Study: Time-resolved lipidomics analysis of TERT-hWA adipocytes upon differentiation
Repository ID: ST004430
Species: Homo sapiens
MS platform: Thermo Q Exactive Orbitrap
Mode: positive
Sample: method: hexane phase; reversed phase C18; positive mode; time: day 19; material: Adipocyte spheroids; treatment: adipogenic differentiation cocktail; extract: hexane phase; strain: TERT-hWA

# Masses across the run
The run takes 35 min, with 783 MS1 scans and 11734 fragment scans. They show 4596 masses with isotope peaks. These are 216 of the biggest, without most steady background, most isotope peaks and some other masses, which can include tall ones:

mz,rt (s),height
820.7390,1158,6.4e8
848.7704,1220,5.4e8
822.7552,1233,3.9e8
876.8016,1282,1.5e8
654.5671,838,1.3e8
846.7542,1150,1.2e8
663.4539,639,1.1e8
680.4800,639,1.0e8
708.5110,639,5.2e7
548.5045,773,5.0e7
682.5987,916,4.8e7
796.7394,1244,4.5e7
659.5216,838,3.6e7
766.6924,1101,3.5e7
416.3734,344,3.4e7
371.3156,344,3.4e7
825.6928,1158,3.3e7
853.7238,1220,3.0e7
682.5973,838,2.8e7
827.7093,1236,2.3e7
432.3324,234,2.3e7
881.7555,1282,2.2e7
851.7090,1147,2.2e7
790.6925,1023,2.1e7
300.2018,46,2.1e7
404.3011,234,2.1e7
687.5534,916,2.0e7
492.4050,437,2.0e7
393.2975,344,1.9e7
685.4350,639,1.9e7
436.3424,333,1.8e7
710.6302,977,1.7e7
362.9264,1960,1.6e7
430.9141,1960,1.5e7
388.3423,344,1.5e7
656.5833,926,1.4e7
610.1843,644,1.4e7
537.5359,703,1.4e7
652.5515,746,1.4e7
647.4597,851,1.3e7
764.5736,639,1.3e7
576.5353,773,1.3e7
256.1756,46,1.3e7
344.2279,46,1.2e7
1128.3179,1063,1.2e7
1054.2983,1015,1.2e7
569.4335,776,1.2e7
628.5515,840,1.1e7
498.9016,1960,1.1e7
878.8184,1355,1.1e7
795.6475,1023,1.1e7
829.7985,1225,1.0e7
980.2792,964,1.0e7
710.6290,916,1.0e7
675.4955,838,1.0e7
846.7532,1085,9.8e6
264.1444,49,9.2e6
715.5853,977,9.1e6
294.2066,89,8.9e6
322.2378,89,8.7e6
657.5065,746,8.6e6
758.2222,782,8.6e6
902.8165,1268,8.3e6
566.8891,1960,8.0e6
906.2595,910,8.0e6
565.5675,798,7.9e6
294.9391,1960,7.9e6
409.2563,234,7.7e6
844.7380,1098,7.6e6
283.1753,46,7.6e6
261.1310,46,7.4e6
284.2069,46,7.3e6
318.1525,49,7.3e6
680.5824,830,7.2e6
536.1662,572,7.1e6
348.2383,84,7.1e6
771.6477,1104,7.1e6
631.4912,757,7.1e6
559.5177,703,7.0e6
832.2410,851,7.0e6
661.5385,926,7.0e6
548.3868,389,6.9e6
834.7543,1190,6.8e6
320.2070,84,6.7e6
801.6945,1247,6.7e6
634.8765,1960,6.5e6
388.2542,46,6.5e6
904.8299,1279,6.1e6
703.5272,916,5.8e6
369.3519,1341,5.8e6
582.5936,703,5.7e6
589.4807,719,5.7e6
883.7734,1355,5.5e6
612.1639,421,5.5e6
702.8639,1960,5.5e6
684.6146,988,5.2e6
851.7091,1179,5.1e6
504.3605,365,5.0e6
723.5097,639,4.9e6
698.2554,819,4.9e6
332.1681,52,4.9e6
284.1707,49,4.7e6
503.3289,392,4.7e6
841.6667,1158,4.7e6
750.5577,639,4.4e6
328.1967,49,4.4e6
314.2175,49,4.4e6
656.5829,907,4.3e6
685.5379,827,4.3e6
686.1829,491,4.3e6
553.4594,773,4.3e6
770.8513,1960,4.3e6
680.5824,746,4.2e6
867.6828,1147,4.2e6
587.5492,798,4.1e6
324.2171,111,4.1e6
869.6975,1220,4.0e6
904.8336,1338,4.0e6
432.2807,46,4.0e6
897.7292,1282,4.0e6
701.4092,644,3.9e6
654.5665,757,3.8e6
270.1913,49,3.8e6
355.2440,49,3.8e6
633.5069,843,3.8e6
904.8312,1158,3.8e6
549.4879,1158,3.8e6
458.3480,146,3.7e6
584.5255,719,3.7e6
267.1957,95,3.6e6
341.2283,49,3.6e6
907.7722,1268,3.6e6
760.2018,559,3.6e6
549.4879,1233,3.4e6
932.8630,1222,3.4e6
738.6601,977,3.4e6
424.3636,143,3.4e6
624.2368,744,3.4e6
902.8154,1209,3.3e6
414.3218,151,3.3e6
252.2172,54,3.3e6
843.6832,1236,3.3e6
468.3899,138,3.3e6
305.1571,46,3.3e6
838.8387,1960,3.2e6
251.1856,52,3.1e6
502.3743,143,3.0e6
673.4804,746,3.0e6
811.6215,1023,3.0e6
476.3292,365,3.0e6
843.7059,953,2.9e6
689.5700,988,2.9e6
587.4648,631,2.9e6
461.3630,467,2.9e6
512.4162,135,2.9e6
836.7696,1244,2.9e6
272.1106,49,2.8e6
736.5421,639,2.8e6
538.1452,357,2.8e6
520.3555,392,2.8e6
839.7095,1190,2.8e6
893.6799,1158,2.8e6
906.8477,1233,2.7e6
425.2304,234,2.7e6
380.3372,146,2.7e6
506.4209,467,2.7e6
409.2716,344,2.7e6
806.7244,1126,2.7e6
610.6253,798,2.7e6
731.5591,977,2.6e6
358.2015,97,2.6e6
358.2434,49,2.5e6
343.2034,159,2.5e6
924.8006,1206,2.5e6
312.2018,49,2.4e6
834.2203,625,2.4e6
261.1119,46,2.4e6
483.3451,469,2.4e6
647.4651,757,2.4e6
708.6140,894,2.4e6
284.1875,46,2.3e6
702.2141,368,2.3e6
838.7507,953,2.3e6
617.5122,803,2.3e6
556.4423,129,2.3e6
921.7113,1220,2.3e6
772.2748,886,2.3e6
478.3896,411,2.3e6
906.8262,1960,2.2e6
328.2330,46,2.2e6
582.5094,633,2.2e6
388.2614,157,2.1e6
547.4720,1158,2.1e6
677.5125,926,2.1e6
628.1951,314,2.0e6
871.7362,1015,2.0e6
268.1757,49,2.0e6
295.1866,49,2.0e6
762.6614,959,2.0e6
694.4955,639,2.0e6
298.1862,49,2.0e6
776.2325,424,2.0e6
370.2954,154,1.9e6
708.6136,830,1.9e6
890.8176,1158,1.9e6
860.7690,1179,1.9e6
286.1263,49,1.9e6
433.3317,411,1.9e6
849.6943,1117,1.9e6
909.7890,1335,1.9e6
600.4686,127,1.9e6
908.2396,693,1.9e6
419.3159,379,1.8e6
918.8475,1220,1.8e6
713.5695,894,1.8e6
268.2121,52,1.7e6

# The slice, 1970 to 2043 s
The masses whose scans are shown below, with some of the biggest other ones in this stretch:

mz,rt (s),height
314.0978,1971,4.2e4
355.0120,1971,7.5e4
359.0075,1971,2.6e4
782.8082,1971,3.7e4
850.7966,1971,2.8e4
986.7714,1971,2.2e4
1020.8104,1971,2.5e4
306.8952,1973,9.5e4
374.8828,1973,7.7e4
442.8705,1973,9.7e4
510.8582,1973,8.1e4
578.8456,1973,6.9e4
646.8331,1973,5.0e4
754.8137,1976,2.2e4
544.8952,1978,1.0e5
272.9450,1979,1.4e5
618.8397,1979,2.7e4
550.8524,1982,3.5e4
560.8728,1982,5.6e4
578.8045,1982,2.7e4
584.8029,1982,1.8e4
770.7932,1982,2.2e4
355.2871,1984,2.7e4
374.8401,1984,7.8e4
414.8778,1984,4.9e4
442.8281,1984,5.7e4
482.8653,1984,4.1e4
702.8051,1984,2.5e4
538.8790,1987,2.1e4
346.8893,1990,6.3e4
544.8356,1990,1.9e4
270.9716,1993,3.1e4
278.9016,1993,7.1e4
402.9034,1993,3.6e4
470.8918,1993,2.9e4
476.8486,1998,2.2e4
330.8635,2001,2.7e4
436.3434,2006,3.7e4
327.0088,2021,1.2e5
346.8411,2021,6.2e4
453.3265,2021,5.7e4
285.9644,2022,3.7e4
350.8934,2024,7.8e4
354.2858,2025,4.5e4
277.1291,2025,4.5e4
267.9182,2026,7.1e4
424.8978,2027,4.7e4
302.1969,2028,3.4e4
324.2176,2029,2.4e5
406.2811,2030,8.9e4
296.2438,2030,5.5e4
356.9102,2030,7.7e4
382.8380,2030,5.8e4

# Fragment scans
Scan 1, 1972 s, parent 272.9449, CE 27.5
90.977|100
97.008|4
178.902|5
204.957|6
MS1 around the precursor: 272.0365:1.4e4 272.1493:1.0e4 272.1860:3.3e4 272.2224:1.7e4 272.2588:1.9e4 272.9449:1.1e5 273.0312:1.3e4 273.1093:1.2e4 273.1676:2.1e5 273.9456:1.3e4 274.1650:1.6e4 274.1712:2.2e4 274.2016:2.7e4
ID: Reads as inorganic or metal-containing ion. The spectrum may be mixed.

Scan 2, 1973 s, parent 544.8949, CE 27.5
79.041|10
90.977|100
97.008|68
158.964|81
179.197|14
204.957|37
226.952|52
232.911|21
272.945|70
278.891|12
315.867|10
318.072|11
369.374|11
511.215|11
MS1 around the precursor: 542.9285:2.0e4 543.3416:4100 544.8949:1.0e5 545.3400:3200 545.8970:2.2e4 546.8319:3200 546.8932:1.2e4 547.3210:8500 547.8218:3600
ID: Reads as inorganic or metal-containing ion.

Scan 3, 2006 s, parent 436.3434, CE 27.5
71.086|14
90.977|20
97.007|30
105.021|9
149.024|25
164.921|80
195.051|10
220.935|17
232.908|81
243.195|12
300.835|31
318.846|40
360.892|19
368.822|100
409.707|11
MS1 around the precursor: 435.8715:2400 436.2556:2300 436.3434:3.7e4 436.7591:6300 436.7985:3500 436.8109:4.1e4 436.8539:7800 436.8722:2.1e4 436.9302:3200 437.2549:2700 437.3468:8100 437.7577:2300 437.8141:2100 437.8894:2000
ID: Best ion formula, uncertain: C26H46NO4+. The call may need more than this one scan. Much of the strong signal is not assigned to this ion. The spectrum may be mixed.

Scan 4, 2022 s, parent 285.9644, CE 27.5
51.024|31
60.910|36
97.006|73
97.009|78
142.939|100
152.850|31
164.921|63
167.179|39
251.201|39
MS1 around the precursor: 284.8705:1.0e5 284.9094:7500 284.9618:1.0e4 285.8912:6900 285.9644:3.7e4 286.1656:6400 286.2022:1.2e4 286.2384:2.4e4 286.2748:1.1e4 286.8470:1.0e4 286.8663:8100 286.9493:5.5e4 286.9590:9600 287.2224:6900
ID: Reads as inorganic or metal-containing ion. A better scan would help confirm this. The spectrum may be mixed.

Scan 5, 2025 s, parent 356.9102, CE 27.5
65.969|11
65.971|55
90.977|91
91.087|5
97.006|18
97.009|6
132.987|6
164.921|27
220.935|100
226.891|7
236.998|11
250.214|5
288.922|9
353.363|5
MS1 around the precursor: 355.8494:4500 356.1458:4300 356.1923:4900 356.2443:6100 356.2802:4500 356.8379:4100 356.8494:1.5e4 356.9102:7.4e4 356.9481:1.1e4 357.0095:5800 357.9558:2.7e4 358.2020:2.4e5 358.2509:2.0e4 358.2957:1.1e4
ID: Reads as inorganic or metal-containing ion.

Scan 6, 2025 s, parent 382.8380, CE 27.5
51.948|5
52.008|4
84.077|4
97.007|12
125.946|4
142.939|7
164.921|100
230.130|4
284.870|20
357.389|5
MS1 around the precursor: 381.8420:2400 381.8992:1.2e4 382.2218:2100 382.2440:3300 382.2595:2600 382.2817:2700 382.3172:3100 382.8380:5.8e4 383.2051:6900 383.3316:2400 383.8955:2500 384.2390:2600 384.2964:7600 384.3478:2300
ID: Reads as inorganic or metal-containing ion.

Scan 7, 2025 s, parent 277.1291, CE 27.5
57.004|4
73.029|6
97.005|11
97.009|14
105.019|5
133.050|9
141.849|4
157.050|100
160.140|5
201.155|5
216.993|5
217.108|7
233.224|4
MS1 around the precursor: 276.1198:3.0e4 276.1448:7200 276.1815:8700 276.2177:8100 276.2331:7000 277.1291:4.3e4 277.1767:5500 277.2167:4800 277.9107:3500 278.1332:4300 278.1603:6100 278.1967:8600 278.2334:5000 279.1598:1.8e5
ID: [M+H]+ of C12H20O7, probably Triethyl citrate, CCOC(=O)CC(O)(CC(=O)OCC)C(=O)OCC. Likely class: Carboxylic acids and derivatives.
Peaks:
73.029 C3H5O2+
105.019 C3H5O4+
133.050 C5H9O4+
157.050 C7H9O4+
217.108 C10H17O5+
Possible structures for C12H20O7 [M+H]+ (probability):
Triethyl citrate, CCOC(=O)CC(O)(CC(=O)OCC)C(=O)OCC 82%
not listed 18%

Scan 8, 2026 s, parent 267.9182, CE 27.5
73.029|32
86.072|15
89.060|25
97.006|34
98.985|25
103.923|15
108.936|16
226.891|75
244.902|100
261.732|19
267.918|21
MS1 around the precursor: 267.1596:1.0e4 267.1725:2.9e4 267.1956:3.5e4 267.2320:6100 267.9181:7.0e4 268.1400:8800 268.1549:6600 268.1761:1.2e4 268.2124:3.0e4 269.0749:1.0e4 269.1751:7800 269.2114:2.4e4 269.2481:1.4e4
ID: Reads as inorganic or metal-containing ion. The spectrum may be mixed.

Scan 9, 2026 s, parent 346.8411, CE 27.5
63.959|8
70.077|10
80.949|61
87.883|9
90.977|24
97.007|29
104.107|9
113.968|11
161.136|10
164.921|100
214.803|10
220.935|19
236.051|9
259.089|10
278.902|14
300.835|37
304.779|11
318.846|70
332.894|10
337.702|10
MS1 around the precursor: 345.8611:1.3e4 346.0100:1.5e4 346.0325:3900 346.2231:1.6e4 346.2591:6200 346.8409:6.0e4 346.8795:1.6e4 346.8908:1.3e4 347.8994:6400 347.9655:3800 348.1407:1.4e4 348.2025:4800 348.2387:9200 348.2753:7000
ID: Reads as inorganic or metal-containing ion.

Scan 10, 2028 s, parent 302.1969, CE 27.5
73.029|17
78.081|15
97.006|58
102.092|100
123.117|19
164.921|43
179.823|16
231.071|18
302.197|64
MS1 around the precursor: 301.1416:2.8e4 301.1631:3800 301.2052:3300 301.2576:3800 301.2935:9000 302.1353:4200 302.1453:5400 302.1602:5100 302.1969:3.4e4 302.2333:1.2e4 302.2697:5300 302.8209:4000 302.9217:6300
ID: By mass alone: 123.117 C9H15+, 102.092 C5H12NO+, 73.029 C3H5O2+. The spectrum may be mixed.

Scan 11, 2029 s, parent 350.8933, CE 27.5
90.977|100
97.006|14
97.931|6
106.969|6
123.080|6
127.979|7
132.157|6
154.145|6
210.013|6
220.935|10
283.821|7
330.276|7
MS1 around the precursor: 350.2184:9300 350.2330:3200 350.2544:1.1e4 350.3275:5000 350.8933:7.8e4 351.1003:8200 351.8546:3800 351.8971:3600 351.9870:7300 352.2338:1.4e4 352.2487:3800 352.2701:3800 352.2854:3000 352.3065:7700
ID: Reads as inorganic or metal-containing ion.

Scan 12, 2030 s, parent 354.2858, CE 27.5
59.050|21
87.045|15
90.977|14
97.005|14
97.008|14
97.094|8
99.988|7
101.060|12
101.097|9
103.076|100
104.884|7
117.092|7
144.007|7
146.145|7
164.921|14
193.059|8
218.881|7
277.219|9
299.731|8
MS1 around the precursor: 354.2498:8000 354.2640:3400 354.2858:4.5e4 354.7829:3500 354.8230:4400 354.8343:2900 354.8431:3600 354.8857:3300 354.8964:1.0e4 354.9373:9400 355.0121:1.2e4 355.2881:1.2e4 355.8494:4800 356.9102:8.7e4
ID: [M+NH4]+ of C17H36O6; best candidate, uncertain: CCCCOCCOCCOCOCCOCCOCCCC. A better scan would help confirm this.
Peaks:
59.050 C3H7O+
87.045 C4H7O2+
101.060 C5H9O2+
101.097 C6H13O+
103.076 C5H11O2+
117.092 C6H13O2+
Possible structures for C17H36O6 [M+NH4]+ (probability):
CCCCOCCOCCOCOCCOCCOCCCC 56%
not listed 44%

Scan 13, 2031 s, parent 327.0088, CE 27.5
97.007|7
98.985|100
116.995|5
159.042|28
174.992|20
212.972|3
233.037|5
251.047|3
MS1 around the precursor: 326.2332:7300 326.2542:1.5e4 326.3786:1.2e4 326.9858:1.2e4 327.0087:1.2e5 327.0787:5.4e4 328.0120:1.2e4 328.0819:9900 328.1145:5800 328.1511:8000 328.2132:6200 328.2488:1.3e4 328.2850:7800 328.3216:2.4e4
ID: Best ion formula, uncertain: C9H19Cl3O4P+.

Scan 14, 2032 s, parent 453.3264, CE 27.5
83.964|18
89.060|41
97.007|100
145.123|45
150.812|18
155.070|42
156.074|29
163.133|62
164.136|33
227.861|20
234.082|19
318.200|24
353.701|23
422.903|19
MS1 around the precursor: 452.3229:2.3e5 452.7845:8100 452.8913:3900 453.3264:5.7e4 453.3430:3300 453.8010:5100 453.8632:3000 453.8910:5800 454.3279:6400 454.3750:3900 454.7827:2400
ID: Ion formula C22H46NO8+; adduct and structure open. The selected precursor is its M+1 isotope peak.

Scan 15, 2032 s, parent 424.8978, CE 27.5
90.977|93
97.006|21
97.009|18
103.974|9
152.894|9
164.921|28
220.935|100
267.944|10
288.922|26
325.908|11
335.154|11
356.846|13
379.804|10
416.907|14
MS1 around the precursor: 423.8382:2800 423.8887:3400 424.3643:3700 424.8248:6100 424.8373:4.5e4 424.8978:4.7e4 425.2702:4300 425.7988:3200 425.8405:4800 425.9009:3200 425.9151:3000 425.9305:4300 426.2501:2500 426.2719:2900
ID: Reads as inorganic or metal-containing ion. A better scan would help confirm this. The spectrum may be mixed.

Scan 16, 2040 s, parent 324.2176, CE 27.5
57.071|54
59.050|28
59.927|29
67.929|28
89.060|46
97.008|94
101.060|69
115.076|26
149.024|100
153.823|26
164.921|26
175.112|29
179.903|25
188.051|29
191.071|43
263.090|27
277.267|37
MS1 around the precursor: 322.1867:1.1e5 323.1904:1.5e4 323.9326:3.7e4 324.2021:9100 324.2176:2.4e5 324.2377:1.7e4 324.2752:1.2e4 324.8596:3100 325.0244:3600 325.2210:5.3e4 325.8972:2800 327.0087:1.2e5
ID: Best ion formula, uncertain: C18H30NO4+.

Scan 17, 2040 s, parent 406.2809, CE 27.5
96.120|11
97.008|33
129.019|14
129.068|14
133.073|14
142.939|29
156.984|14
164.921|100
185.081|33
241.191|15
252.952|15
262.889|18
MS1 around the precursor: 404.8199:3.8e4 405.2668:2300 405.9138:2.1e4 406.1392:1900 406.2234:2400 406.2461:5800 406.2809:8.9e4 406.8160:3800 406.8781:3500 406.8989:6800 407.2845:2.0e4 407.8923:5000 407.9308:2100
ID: Best ion formula, uncertain: C20H40NO7+. The call may need more than this one scan. Much of the strong signal is not assigned to this ion.

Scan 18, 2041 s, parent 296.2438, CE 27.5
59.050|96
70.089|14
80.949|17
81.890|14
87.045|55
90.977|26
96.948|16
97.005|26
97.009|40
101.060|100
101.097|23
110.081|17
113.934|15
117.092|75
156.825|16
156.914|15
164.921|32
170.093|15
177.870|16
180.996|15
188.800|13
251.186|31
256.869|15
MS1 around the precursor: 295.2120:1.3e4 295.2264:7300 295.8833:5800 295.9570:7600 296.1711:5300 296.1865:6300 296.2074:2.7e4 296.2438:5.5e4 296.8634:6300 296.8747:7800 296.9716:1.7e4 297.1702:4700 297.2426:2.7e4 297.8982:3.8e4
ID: Best ion formula, uncertain: C14H34NO5+. The call may need more than this one scan. The spectrum may be mixed.
Peaks:
59.050 C3H7O+
87.045 C4H7O2+
101.060 C5H9O2+
101.097 C6H13O+
117.092 C6H13O2+
251.186 C12H27O5+
Possible structures for C14H30O5 [M+NH4]+ (probability):
1-[2-[2-[2-(2-ethoxyethoxy)ethoxy]ethoxy]ethoxy]butane, CCCCOCCOCCOCCOCCOCC 35%
not listed 65%

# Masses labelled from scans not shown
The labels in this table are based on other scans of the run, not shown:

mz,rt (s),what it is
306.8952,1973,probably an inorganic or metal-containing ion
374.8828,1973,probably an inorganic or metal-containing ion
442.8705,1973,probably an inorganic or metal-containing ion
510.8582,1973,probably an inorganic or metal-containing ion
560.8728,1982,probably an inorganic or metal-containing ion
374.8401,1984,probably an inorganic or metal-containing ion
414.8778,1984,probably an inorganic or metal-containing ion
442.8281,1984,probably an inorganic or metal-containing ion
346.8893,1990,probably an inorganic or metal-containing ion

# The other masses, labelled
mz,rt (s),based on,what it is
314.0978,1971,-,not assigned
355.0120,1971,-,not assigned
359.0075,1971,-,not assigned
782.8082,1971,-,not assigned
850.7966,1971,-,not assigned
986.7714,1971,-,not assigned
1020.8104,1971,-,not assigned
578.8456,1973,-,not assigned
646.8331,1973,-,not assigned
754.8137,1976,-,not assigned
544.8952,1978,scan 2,probably an inorganic or metal-containing ion
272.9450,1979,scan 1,probably an inorganic or metal-containing ion
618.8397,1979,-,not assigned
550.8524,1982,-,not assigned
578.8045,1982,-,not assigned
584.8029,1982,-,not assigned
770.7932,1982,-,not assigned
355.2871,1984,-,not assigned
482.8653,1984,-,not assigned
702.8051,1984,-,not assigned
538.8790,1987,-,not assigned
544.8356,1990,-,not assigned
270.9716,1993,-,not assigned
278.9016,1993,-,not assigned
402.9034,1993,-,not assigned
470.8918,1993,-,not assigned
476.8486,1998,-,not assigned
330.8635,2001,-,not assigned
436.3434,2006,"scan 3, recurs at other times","tentatively C26H46NO4+ (the spectrum may be mixed) (perhaps background, or a peak's tail)"
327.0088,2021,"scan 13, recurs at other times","tentatively C9H19Cl3O4P+ (perhaps background, or a peak's tail)"
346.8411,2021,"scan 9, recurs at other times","probably an inorganic or metal-containing ion (perhaps background, or a peak's tail)"
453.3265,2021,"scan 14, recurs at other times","perhaps an isotope peak of C22H46NO8+ (perhaps background, or a peak's tail)"
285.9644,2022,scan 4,probably an inorganic or metal-containing ion
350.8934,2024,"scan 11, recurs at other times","probably an inorganic or metal-containing ion (perhaps background, or a peak's tail)"
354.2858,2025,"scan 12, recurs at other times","tentatively CCCCOCCOCCOCOCCOCCOCCCC, C17H36O6 [M+NH4]+, usually a lab contaminant (perhaps background, or a peak's tail)"
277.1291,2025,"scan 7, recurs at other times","likely Triethyl citrate, C12H20O7 [M+H]+, usually a lab contaminant (perhaps background, or a peak's tail)"
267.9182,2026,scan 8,probably an inorganic or metal-containing ion
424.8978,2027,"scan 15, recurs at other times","probably an inorganic or metal-containing ion (perhaps background, or a peak's tail)"
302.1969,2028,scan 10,not assigned
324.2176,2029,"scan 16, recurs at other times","tentatively C18H30NO4+ (perhaps background, or a peak's tail)"
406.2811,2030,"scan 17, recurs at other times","tentatively C20H40NO7+ (the spectrum may be mixed) (perhaps background, or a peak's tail)"
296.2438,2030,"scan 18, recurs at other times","tentatively C14H34NO5+ (the spectrum may be mixed) (perhaps background, or a peak's tail)"
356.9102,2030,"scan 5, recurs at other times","probably an inorganic or metal-containing ion (perhaps background, or a peak's tail)"
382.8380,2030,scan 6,probably an inorganic or metal-containing ion